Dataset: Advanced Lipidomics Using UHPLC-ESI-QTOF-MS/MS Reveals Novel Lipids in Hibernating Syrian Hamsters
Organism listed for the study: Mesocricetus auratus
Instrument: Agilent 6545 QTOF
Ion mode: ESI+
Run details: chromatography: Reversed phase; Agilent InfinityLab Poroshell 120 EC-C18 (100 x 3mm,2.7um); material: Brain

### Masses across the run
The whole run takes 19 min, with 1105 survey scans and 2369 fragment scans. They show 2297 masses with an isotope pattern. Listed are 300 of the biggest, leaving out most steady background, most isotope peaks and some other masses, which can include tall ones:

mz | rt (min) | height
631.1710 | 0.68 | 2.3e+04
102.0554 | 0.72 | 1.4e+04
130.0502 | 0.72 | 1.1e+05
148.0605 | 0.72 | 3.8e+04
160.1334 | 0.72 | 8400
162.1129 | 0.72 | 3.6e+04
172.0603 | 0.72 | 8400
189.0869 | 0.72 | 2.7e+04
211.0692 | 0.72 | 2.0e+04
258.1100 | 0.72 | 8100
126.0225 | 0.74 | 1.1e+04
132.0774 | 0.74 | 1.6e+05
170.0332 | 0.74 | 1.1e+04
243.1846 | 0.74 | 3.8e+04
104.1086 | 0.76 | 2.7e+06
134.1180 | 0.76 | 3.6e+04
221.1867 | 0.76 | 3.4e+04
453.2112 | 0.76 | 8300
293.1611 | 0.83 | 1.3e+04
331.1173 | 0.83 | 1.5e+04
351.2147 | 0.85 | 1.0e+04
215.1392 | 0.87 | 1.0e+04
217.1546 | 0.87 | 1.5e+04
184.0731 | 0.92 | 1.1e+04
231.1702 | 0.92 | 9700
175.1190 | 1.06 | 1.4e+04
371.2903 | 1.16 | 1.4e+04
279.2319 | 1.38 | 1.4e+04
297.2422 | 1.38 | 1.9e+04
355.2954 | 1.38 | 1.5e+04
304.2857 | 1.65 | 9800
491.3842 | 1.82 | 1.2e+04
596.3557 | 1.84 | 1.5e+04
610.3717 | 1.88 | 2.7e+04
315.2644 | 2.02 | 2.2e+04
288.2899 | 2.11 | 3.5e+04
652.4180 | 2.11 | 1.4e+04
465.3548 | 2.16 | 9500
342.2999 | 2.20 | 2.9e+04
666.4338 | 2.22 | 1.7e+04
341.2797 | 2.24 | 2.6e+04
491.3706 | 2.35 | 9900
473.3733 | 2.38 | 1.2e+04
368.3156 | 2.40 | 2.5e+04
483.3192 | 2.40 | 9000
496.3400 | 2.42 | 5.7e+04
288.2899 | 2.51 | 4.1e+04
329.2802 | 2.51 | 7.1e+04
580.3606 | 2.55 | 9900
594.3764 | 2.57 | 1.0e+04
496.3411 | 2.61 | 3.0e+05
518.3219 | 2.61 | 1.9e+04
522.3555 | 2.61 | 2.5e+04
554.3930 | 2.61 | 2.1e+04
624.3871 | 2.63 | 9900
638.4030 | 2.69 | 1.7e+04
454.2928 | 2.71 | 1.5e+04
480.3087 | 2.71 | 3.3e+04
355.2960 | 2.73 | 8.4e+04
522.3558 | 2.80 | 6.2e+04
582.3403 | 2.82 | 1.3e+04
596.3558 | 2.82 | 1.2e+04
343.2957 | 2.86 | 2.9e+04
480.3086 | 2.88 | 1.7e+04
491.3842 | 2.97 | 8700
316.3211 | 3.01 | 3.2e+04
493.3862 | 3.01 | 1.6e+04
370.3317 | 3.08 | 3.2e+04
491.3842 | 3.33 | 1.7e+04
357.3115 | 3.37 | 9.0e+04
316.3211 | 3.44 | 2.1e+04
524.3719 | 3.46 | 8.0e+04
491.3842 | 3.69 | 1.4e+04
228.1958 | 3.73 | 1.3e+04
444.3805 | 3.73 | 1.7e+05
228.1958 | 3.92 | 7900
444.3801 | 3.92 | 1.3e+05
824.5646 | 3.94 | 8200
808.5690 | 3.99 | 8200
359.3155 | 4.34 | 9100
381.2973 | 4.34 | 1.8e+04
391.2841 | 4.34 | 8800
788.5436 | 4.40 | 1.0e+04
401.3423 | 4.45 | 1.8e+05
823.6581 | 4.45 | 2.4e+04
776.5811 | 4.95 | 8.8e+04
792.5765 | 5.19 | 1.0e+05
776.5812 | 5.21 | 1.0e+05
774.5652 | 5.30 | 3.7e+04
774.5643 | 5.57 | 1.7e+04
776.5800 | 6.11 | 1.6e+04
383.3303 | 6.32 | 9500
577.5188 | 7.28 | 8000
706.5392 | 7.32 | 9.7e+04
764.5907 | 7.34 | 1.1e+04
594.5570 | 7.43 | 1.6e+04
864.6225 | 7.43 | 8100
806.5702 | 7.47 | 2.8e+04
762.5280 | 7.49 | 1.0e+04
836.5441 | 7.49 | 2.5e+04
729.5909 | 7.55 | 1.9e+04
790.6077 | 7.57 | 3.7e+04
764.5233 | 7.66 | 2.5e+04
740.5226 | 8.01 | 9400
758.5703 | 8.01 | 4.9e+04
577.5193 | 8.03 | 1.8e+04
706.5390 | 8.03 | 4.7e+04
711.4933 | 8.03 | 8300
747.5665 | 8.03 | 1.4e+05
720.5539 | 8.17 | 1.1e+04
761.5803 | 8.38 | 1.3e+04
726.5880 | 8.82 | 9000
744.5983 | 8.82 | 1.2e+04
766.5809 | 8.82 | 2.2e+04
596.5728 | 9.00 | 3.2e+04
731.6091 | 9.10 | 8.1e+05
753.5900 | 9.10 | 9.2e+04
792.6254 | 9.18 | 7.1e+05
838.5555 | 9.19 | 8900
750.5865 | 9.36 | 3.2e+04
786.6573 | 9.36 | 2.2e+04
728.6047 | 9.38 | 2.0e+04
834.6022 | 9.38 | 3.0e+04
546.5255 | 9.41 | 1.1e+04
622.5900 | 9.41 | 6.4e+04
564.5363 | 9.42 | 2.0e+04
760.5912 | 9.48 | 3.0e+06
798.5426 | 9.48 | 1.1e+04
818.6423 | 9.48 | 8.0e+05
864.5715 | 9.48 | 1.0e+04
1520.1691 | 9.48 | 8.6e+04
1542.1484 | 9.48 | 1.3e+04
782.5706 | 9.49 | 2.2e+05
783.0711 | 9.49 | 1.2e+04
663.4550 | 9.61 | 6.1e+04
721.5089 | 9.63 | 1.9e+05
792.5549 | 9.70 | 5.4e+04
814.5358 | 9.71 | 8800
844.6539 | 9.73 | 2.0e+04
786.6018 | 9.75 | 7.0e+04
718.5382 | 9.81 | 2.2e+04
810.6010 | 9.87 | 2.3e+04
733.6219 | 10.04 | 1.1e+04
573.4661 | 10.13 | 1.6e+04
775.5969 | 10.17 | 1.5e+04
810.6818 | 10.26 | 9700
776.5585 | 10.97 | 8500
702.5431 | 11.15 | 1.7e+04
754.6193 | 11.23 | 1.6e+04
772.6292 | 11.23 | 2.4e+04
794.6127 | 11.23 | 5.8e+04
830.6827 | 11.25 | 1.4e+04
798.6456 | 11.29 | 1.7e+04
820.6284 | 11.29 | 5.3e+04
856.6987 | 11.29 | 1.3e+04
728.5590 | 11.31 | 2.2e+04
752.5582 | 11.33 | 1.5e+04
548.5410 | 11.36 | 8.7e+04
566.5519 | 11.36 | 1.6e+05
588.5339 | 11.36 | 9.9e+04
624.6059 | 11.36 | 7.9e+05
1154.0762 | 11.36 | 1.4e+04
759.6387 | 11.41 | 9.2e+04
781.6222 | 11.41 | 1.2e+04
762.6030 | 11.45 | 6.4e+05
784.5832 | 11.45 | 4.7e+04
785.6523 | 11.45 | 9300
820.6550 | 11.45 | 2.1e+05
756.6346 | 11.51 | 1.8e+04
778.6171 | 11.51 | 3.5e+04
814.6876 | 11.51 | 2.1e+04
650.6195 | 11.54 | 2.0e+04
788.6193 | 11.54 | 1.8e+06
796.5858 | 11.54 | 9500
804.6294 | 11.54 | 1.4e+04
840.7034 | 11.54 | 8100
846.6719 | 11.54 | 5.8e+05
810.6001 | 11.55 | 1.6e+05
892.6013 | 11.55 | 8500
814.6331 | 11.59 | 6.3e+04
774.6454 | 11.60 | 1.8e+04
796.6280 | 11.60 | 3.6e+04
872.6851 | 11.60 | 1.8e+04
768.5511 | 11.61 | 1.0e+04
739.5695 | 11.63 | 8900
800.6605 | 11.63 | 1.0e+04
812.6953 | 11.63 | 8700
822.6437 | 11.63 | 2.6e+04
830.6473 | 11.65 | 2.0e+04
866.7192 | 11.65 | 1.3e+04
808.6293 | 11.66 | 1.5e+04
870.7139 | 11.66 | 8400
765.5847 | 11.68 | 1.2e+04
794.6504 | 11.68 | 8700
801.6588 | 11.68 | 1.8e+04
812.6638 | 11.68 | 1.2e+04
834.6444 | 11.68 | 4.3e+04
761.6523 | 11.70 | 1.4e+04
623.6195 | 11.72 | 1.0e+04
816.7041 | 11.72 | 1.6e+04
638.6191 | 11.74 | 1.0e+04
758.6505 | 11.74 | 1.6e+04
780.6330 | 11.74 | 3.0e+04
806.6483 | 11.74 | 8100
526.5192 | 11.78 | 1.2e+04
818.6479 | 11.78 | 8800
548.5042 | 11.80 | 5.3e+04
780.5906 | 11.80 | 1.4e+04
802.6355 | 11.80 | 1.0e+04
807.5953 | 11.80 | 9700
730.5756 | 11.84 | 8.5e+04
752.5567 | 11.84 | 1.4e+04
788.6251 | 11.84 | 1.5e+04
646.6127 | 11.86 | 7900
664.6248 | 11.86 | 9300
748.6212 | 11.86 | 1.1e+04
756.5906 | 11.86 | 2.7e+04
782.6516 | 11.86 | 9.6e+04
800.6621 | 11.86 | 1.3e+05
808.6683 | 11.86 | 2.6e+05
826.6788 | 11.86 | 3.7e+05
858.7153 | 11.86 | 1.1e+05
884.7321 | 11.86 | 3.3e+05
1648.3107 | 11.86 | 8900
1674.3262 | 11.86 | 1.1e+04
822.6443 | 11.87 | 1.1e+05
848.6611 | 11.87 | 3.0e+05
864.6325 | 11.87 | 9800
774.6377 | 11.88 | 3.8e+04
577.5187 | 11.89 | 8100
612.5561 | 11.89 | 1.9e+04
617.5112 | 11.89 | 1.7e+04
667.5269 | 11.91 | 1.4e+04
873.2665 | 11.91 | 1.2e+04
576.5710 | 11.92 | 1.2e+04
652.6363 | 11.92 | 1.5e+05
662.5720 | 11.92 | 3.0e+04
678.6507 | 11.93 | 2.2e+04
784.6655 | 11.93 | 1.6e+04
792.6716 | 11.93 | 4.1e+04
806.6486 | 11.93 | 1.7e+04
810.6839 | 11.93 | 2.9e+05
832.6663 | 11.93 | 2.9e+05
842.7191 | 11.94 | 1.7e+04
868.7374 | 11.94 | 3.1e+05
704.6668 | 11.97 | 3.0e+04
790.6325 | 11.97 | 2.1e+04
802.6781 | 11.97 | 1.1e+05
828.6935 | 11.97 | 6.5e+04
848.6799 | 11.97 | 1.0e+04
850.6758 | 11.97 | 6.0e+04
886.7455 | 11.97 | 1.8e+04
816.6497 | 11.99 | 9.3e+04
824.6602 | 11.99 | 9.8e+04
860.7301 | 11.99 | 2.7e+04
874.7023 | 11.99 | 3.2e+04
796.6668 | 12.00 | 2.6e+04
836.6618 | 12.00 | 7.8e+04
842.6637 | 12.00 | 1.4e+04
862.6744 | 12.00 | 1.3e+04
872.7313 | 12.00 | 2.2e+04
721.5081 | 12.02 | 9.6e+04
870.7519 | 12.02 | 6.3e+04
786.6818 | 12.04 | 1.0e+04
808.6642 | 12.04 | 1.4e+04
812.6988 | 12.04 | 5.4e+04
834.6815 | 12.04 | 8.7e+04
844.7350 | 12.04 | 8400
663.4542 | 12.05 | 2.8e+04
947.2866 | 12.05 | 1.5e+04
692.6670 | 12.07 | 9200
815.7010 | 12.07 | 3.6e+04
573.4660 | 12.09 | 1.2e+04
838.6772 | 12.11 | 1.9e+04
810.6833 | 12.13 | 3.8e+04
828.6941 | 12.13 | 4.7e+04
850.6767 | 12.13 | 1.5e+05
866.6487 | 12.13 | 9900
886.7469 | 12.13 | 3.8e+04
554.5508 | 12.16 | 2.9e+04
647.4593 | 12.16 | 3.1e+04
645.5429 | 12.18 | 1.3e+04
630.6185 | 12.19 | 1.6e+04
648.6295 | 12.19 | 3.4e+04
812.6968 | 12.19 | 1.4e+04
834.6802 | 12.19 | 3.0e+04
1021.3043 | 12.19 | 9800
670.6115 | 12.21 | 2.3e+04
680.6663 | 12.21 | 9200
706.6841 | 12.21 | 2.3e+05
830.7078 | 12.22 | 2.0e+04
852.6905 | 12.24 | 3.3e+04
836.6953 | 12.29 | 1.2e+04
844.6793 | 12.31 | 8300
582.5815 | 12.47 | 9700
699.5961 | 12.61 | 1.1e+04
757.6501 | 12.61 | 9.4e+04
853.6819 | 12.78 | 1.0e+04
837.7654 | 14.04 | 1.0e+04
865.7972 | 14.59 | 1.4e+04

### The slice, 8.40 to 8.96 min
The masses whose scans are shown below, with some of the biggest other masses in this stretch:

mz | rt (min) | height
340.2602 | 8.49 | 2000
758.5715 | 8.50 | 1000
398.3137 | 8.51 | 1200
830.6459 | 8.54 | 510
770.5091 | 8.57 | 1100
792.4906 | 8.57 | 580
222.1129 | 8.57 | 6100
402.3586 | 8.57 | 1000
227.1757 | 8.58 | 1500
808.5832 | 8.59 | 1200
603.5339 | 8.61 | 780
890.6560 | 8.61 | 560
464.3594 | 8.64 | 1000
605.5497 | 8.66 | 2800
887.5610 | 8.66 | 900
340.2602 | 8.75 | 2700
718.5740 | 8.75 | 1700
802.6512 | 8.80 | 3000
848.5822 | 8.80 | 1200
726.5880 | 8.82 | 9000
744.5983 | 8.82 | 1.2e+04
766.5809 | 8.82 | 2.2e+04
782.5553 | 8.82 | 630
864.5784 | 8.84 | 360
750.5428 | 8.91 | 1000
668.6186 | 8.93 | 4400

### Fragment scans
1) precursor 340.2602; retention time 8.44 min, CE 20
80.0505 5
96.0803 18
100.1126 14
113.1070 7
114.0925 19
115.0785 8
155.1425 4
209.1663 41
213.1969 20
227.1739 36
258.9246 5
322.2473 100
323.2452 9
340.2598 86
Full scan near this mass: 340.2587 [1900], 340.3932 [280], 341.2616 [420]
Best ion formula, uncertain: C18H34N3O3+. This spectrum alone may not be enough to confirm it.

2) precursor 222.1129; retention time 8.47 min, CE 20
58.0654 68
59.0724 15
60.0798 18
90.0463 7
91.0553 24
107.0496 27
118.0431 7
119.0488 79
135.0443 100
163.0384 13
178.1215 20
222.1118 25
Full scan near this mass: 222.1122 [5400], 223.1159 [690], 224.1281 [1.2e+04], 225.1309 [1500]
The ion is C12H16NO3+. Estimated probability 1.00.
Peak formulas, by exact mass:
58.0654 = C3H8N+
60.0798 = C3H10N+
107.0496 = C7H7O+
119.0488 = C8H7O+
135.0443 = C8H7O2+ (loss of C4H9NO)
163.0384 = C9H7O3+ (loss of C3H9N)
222.1118 = C12H16NO3+ (precursor)

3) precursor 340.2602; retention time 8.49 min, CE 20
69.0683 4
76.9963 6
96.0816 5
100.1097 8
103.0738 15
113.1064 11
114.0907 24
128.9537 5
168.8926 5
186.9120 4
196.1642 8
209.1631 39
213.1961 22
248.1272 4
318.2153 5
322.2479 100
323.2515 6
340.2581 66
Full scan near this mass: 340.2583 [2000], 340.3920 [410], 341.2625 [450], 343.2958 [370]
Best ion formula, uncertain: C18H34N3O3+. This spectrum alone may not be enough to confirm it. Estimated probability 0.76.
Peak formulas, by exact mass:
96.0816 = C6H10N+
113.1064 = C6H13N2+
114.0907 = C6H12NO+
213.1961 = C12H25N2O+
322.2479 = C18H32N3O2+ (loss of H2O)
340.2581 = C18H34N3O3+ (precursor)
Chance of each structure for C18H33N3O3 [M+H]+:
O=C1CCCCCNC(=O)CCCCCNC(=O)CCCCCN1, p=0.43
none of these, p=0.57

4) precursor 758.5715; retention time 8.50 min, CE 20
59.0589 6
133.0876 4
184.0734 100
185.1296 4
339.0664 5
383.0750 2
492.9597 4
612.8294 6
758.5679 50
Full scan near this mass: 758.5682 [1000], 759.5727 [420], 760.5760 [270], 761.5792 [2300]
phosphatidylcholine; PC 34:2; C42H80NO8P; [M+H]+.
Peak formulas, by exact mass:
184.0734 = C5H15NO4P+
758.5679 = C42H81NO8P+ (precursor)

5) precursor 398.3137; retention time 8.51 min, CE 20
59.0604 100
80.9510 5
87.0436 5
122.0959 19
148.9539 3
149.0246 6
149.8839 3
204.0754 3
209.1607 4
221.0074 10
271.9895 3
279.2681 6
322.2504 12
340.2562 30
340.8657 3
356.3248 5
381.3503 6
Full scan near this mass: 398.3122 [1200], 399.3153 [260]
Small ions: 122.0959 C8H12N+, 59.0604 C2H7N2+.

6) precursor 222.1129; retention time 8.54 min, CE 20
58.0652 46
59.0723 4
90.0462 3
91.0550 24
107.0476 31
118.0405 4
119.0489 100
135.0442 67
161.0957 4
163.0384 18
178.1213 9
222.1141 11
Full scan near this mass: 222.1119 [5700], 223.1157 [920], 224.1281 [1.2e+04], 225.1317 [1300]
The ion is C12H16NO3+. Estimated probability 1.00.
Peak formulas, by exact mass:
58.0652 = C3H8N+
91.0550 = C7H7+
119.0489 = C8H7O+
135.0442 = C8H7O2+ (loss of C4H9NO)
163.0384 = C9H7O3+ (loss of C3H9N)
222.1141 = C12H16NO3+ (precursor)

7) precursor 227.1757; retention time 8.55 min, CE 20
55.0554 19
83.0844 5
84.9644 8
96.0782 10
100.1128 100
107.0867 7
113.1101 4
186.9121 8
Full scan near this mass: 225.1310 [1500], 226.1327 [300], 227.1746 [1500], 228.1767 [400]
Best ion formula, uncertain: C12H23N2O2+. This scan alone may not settle the call. Estimated probability 0.72.
Peak formulas, by exact mass:
100.1128 = C6H14N+

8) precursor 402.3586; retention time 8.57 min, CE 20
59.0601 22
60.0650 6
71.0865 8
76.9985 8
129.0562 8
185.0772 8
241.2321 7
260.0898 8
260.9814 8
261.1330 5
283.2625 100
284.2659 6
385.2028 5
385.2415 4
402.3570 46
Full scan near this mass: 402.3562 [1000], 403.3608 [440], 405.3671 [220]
Best ion formula, uncertain: C23H48NO4+. This spectrum alone may not be enough to confirm it. Estimated probability 0.77.
Peak formulas, by exact mass:
71.0865 = C5H11+
283.2625 = C18H35O2+
402.3570 = C23H48NO4+ (precursor)
Chance of each structure for C23H44O4 [M+NH4]+:
2-(2-prop-2-enoxyethoxy)ethyl hexadecanoate, C=CCOCCOCCOC(=O)CCCCCCCCCCCCCCC, p=0.10
none of these, p=0.90

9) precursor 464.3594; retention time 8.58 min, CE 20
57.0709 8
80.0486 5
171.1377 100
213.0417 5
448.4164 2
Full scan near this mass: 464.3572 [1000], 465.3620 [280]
Tentatively Tetraethylene glycol di(2-ethylhexanoate), CCCCC(CC)C(=O)OCCOCCOCCOCCOC(=O)C(CC)CCCC or a related isomer (C24H46O7, [M+NH4]+). Estimated probability 0.54.
Peak formulas, by exact mass:
171.1377 = C10H19O2+
Chance of each structure for C24H46O7 [M+NH4]+:
Tetraethylene glycol di(2-ethylhexanoate), CCCCC(CC)C(=O)OCCOCCOCCOCCOC(=O)C(CC)CCCC, p=0.07
CCCCCCCC(=O)OCCOCCOCCOCCOC(=O)C(CC)CCCC, p=0.04
CC(C)CCCCC(=O)OCCOCCOCCOCCOC(=O)CCCCC(C)C, p=0.04
none of these, p=0.85

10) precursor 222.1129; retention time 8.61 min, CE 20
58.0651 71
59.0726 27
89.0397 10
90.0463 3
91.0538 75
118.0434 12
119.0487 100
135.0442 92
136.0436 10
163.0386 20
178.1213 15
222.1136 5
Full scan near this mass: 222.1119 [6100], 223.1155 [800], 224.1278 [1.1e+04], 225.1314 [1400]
The ion is C12H16NO3+. Estimated probability 1.00.
Peak formulas, by exact mass:
58.0651 = C3H8N+
91.0538 = C7H7+
119.0487 = C8H7O+
135.0442 = C8H7O2+ (loss of C4H9NO)
163.0386 = C9H7O3+ (loss of C3H9N)
222.1136 = C12H16NO3+ (precursor)

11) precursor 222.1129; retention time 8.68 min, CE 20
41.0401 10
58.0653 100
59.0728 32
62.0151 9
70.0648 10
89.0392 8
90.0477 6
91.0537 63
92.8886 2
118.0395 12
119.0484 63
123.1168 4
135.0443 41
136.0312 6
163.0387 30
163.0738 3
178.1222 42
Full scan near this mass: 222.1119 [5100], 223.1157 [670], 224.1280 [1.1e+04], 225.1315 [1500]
The ion is C12H16NO3+. Estimated probability 1.00.
Peak formulas, by exact mass:
58.0653 = C3H8N+
70.0648 = C4H8N+
89.0392 = C7H5+
91.0537 = C7H7+
119.0484 = C8H7O+
123.1168 = C9H15+ (loss of C3HNO3)
135.0443 = C8H7O2+ (loss of C4H9NO)
163.0387 = C9H7O3+ (loss of C3H9N)
178.1222 = C11H16NO+ (loss of CO2)

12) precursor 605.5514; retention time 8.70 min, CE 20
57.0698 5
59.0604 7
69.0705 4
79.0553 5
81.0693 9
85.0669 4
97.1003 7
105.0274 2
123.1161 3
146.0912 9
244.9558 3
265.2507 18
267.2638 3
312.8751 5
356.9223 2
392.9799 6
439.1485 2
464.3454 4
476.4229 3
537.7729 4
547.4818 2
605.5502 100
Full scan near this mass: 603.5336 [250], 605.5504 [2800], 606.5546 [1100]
The ion is C39H73O4+. This scan alone may not settle the call.

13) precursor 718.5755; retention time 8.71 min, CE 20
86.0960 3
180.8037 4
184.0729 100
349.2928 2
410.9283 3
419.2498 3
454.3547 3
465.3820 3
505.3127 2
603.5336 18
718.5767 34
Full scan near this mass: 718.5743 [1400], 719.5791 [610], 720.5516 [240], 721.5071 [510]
Level 3: PC O-32:1 | C40H80NO7P | [M+H]+.
Peak formulas, by exact mass:
184.0729 = C5H15NO4P+
603.5336 = C39H71O4+
718.5767 = C40H81NO7P+ (precursor)

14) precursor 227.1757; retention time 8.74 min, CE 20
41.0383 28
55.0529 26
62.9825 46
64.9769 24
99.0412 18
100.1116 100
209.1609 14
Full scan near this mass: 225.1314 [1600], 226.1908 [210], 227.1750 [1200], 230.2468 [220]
Best ion formula, uncertain: C12H23N2O2+. Estimated probability 0.73.
Peak formulas, by exact mass:
41.0383 = C3H5+
100.1116 = C6H14N+

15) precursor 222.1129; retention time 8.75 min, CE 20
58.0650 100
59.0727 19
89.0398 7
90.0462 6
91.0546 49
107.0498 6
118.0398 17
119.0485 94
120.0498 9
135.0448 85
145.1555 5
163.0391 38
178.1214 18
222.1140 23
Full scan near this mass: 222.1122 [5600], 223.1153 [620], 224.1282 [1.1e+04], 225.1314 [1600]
The ion is C12H16NO3+. Estimated probability 1.00.
Peak formulas, by exact mass:
58.0650 = C3H8N+
91.0546 = C7H7+
107.0498 = C7H7O+
119.0485 = C8H7O+
135.0448 = C8H7O2+ (loss of C4H9NO)
163.0391 = C9H7O3+ (loss of C3H9N)
222.1140 = C12H16NO3+ (precursor)

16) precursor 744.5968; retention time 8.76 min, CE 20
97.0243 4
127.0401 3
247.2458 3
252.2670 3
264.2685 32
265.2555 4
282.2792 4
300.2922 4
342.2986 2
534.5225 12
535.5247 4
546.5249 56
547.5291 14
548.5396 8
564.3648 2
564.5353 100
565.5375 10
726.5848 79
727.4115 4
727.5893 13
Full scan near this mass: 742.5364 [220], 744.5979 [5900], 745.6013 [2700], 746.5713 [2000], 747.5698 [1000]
Tentatively the lipid HexCer 36:1;O3 (C42H81NO9, [M+H]+). Estimated probability 0.52.
Peak formulas, by exact mass:
264.2685 = C18H34N+
534.5225 = C35H68NO2+
546.5249 = C36H68NO2+
548.5396 = C36H70NO2+
564.5353 = C36H70NO3+
726.5848 = C42H80NO8+ (loss of H2O)

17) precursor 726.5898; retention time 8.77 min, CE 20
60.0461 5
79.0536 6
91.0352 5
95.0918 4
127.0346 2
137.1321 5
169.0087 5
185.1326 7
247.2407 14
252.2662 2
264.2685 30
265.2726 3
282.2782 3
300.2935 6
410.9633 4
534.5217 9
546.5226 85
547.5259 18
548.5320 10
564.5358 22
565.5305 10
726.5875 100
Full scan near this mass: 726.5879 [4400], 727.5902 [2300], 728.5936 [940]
Appears at about the same time as scan 16, and together they fit one molecule, C42H81NO9, as [M+H]+ there and [M+H-H2O]+ here. Going by this scan only: The fragments point to hexosylceramide: HexCer 18:1;O2/18:1, C42H79NO8, [M+H]+.
Peak formulas, by exact mass:
79.0536 = C6H7+
137.1321 = C10H17+
185.1326 = C14H17+
264.2685 = C18H34N+
546.5226 = C36H68NO2+
548.5320 = C40H68+•
564.5358 = C36H70NO3+
726.5875 = C42H80NO8+ (precursor)

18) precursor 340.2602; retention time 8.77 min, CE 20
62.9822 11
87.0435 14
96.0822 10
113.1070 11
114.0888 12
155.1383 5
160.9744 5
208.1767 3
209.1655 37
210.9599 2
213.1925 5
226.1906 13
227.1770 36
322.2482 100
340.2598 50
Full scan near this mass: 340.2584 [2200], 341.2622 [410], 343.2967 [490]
Tentatively O=C1CCCCCNC(=O)CCCCCNC(=O)CCCCCN1 or a related isomer (C18H33N3O3, [M+H]+). Estimated probability 0.50.
Peak formulas, by exact mass:
87.0435 = C4H7O2+
113.1070 = C6H13N2+
209.1655 = C12H21N2O+
226.1906 = C12H24N3O+
322.2482 = C18H32N3O2+ (loss of H2O)
340.2598 = C18H34N3O3+ (precursor)
Chance of each structure for C18H33N3O3 [M+H]+:
O=C1CCCCCNC(=O)CCCCCNC(=O)CCCCCN1, p=0.42
none of these, p=0.58

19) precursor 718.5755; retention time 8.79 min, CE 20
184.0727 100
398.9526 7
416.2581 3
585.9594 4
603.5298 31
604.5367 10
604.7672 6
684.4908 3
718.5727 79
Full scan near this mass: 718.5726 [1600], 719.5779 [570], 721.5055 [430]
[M+H]+ of PC O-32:1, C40H80NO7P (rule-based lipid annotation).
Peak formulas, by exact mass:
184.0727 = C5H15NO4P+
718.5727 = C40H81NO7P+ (precursor)

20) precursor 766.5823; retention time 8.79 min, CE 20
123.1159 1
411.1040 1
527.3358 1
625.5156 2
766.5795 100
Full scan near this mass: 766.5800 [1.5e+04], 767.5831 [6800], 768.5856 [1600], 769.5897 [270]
Elutes with scan 16, and together they fit one molecule, C42H81NO9, as [M+H]+ there and [M+Na]+ here. Tentatively the lipid HexCer 36:1;O3 (C42H81NO9, [M+Na]+). Another ion of the same compound would help confirm this. Estimated probability 0.50.
Peak formulas, by exact mass:
123.1159 = C9H15+
766.5795 = C42H81NNaO9+ (precursor)

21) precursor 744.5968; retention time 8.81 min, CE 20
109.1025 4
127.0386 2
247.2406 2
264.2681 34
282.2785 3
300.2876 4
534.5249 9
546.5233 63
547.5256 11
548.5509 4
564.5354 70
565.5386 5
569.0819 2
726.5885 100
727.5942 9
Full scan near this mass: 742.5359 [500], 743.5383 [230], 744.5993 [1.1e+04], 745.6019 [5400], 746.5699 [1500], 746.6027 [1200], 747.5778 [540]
Tentatively the lipid HexCer 36:1;O3 (C42H81NO9, [M+H]+). Estimated probability 0.53.
Peak formulas, by exact mass:
264.2681 = C18H34N+
534.5249 = C35H68NO2+
546.5233 = C36H68NO2+
564.5354 = C36H70NO3+
726.5885 = C42H80NO8+ (loss of H2O)

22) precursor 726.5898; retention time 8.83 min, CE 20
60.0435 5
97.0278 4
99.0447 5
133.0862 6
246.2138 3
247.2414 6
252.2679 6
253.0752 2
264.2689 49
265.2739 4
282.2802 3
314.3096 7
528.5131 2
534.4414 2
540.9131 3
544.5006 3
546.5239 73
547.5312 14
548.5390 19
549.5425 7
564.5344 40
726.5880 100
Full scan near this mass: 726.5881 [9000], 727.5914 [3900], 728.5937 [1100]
Comes out with scan 16, and the two masses fit one molecule, C42H81NO9, as [M+H]+ there and [M+H-H2O]+ here. Without that clue: The fragments point to hexosylceramide: HexCer 18:1;O2/18:1, C42H79NO8, [M+H]+.
Peak formulas, by exact mass:
60.0435 = C2H6NO+
97.0278 = C5H5O2+
99.0447 = C5H7O2+
247.2414 = C18H31+
252.2679 = C17H34N+
264.2689 = C18H34N+
546.5239 = C36H68NO2+
548.5390 = C36H70NO2+
564.5344 = C36H70NO3+
726.5880 = C42H80NO8+ (precursor)

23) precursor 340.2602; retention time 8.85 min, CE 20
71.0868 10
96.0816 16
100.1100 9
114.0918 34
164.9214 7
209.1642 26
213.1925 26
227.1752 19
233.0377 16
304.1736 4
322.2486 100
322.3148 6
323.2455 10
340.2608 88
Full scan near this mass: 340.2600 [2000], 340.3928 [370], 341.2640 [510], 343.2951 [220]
Likely O=C1CCCCCNC(=O)CCCCCNC(=O)CCCCCN1 (C18H33N3O3, [M+H]+). This scan alone may not settle the call. Estimated probability 0.71.
Peak formulas, by exact mass:
96.0816 = C6H10N+
114.0918 = C6H12NO+
209.1642 = C12H21N2O+
227.1752 = C12H23N2O2+
322.2486 = C18H32N3O2+ (loss of H2O)
340.2608 = C18H34N3O3+ (precursor)
Chance of each structure for C18H33N3O3 [M+H]+:
O=C1CCCCCNC(=O)CCCCCNC(=O)CCCCCN1, p=0.71
none of these, p=0.29

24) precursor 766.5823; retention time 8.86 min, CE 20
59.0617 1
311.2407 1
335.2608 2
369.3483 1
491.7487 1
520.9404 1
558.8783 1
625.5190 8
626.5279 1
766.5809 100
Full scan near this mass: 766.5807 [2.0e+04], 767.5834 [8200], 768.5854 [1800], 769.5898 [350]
Comes out with scan 16, and together they fit one molecule, C42H81NO9, as [M+H]+ there and [M+Na]+ here. Tentatively the lipid HexCer 36:1;O3 (C42H81NO9, [M+Na]+). Another ion of the same compound would help confirm this. Estimated probability 0.50.
Peak formulas, by exact mass:
335.2608 = C24H33N+•
625.5190 = C41H69O4+
626.5279 = C41H70O4+•
766.5809 = C42H81NNaO9+ (precursor)

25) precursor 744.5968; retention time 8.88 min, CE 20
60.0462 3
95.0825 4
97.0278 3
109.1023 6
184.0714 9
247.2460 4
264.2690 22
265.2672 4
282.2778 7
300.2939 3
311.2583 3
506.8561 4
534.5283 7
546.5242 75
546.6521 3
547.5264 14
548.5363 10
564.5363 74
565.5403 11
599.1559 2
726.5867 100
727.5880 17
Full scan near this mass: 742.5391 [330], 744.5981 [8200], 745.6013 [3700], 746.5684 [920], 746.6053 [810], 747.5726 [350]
Tentatively the lipid HexCer 36:1;O3 (C42H81NO9, [M+H]+). Estimated probability 0.52.
Peak formulas, by exact mass:
264.2690 = C18H34N+
282.2778 = C18H36NO+
546.5242 = C36H68NO2+
564.5363 = C36H70NO3+
726.5867 = C42H80NO8+ (loss of H2O)

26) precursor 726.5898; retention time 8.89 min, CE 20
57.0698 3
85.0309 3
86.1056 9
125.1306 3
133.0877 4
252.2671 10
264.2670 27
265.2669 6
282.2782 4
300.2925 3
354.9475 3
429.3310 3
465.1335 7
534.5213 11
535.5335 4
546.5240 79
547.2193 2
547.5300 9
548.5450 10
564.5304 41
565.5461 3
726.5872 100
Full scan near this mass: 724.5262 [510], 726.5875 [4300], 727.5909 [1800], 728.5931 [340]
Elutes with scan 16, and together they fit one molecule, C42H81NO9, as [M+H]+ there and [M+H-H2O]+ here. Going by this scan only: HexCer 18:1;O2/18:1, C42H79NO8, [M+H]+; hexosylceramide by its class-specific fragments.
Peak formulas, by exact mass:
57.0698 = C4H9+
282.2782 = C18H36NO+
546.5240 = C36H68NO2+
726.5872 = C42H80NO8+ (precursor)

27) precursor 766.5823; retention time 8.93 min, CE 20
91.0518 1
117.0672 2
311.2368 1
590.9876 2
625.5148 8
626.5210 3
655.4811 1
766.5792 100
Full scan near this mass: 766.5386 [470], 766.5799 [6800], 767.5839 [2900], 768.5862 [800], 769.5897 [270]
Comes out with scan 16, and together they fit one molecule, C42H81NO9, as [M+H]+ there and [M+Na]+ here. Tentatively the lipid HexCer 36:1;O3 (C42H81NO9, [M+Na]+). Another ion of the same compound would help confirm this. Estimated probability 0.50.
Peak formulas, by exact mass:
311.2368 = C22H31O+
766.5792 = C42H81NNaO9+ (precursor)

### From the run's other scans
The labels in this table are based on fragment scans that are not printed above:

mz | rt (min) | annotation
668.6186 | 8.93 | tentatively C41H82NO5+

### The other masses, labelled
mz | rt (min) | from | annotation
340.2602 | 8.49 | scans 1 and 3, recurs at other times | tentatively C18H34N3O3+ (perhaps background, or a peak's tail)
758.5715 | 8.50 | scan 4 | PC 34:2, C42H80NO8P [M+H]+
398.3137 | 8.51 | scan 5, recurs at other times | unknown (perhaps background, or a peak's tail)
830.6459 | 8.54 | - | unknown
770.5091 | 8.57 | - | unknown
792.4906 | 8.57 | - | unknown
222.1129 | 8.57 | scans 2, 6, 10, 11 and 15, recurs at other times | C12H16NO3+ (perhaps background, or a peak's tail)
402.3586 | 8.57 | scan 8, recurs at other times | tentatively C23H48NO4+ (perhaps background, or a peak's tail)
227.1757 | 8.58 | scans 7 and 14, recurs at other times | tentatively C12H23N2O2+ (perhaps background, or a peak's tail)
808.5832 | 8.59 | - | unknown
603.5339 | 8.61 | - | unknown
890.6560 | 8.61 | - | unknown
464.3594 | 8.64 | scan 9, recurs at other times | tentatively Tetraethylene glycol di(2-ethylhexanoate) or an isomer, C24H46O7 [M+NH4]+, usually a lab contaminant (perhaps background, or a peak's tail)
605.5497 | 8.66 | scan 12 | probably C39H73O4+
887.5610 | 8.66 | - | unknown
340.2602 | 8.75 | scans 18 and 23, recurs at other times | likely O=C1CCCCCNC(=O)CCCCCNC(=O)CCCCCN1, C18H33N3O3 [M+H]+, usually a lab contaminant (perhaps background, or a peak's tail)
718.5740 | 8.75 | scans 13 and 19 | PC O-32:1, C40H80NO7P [M+H]+
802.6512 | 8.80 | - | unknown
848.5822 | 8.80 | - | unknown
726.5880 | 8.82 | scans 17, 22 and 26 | HexCer 18:1;O2/18:1, C42H79NO8 [M+H]+
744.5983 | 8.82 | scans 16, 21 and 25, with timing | probably [M+H]+ of the molecule that gives 766.5809 (tentatively HexCer 36:1;O3)
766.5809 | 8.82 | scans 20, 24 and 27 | tentatively HexCer 36:1;O3, C42H81NO9 [M+Na]+
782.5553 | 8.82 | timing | probably [M+K]+ of the molecule that gives 766.5809 (tentatively HexCer 36:1;O3)
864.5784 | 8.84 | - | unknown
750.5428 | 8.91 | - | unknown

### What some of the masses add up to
- At 8.82 min, 3 masses probably come from one molecule, tentatively HexCer 36:1;O3 (C42H81NO9): 766.5809 [M+Na]+, 744.5983 [M+H]+ and 782.5553 [M+K]+.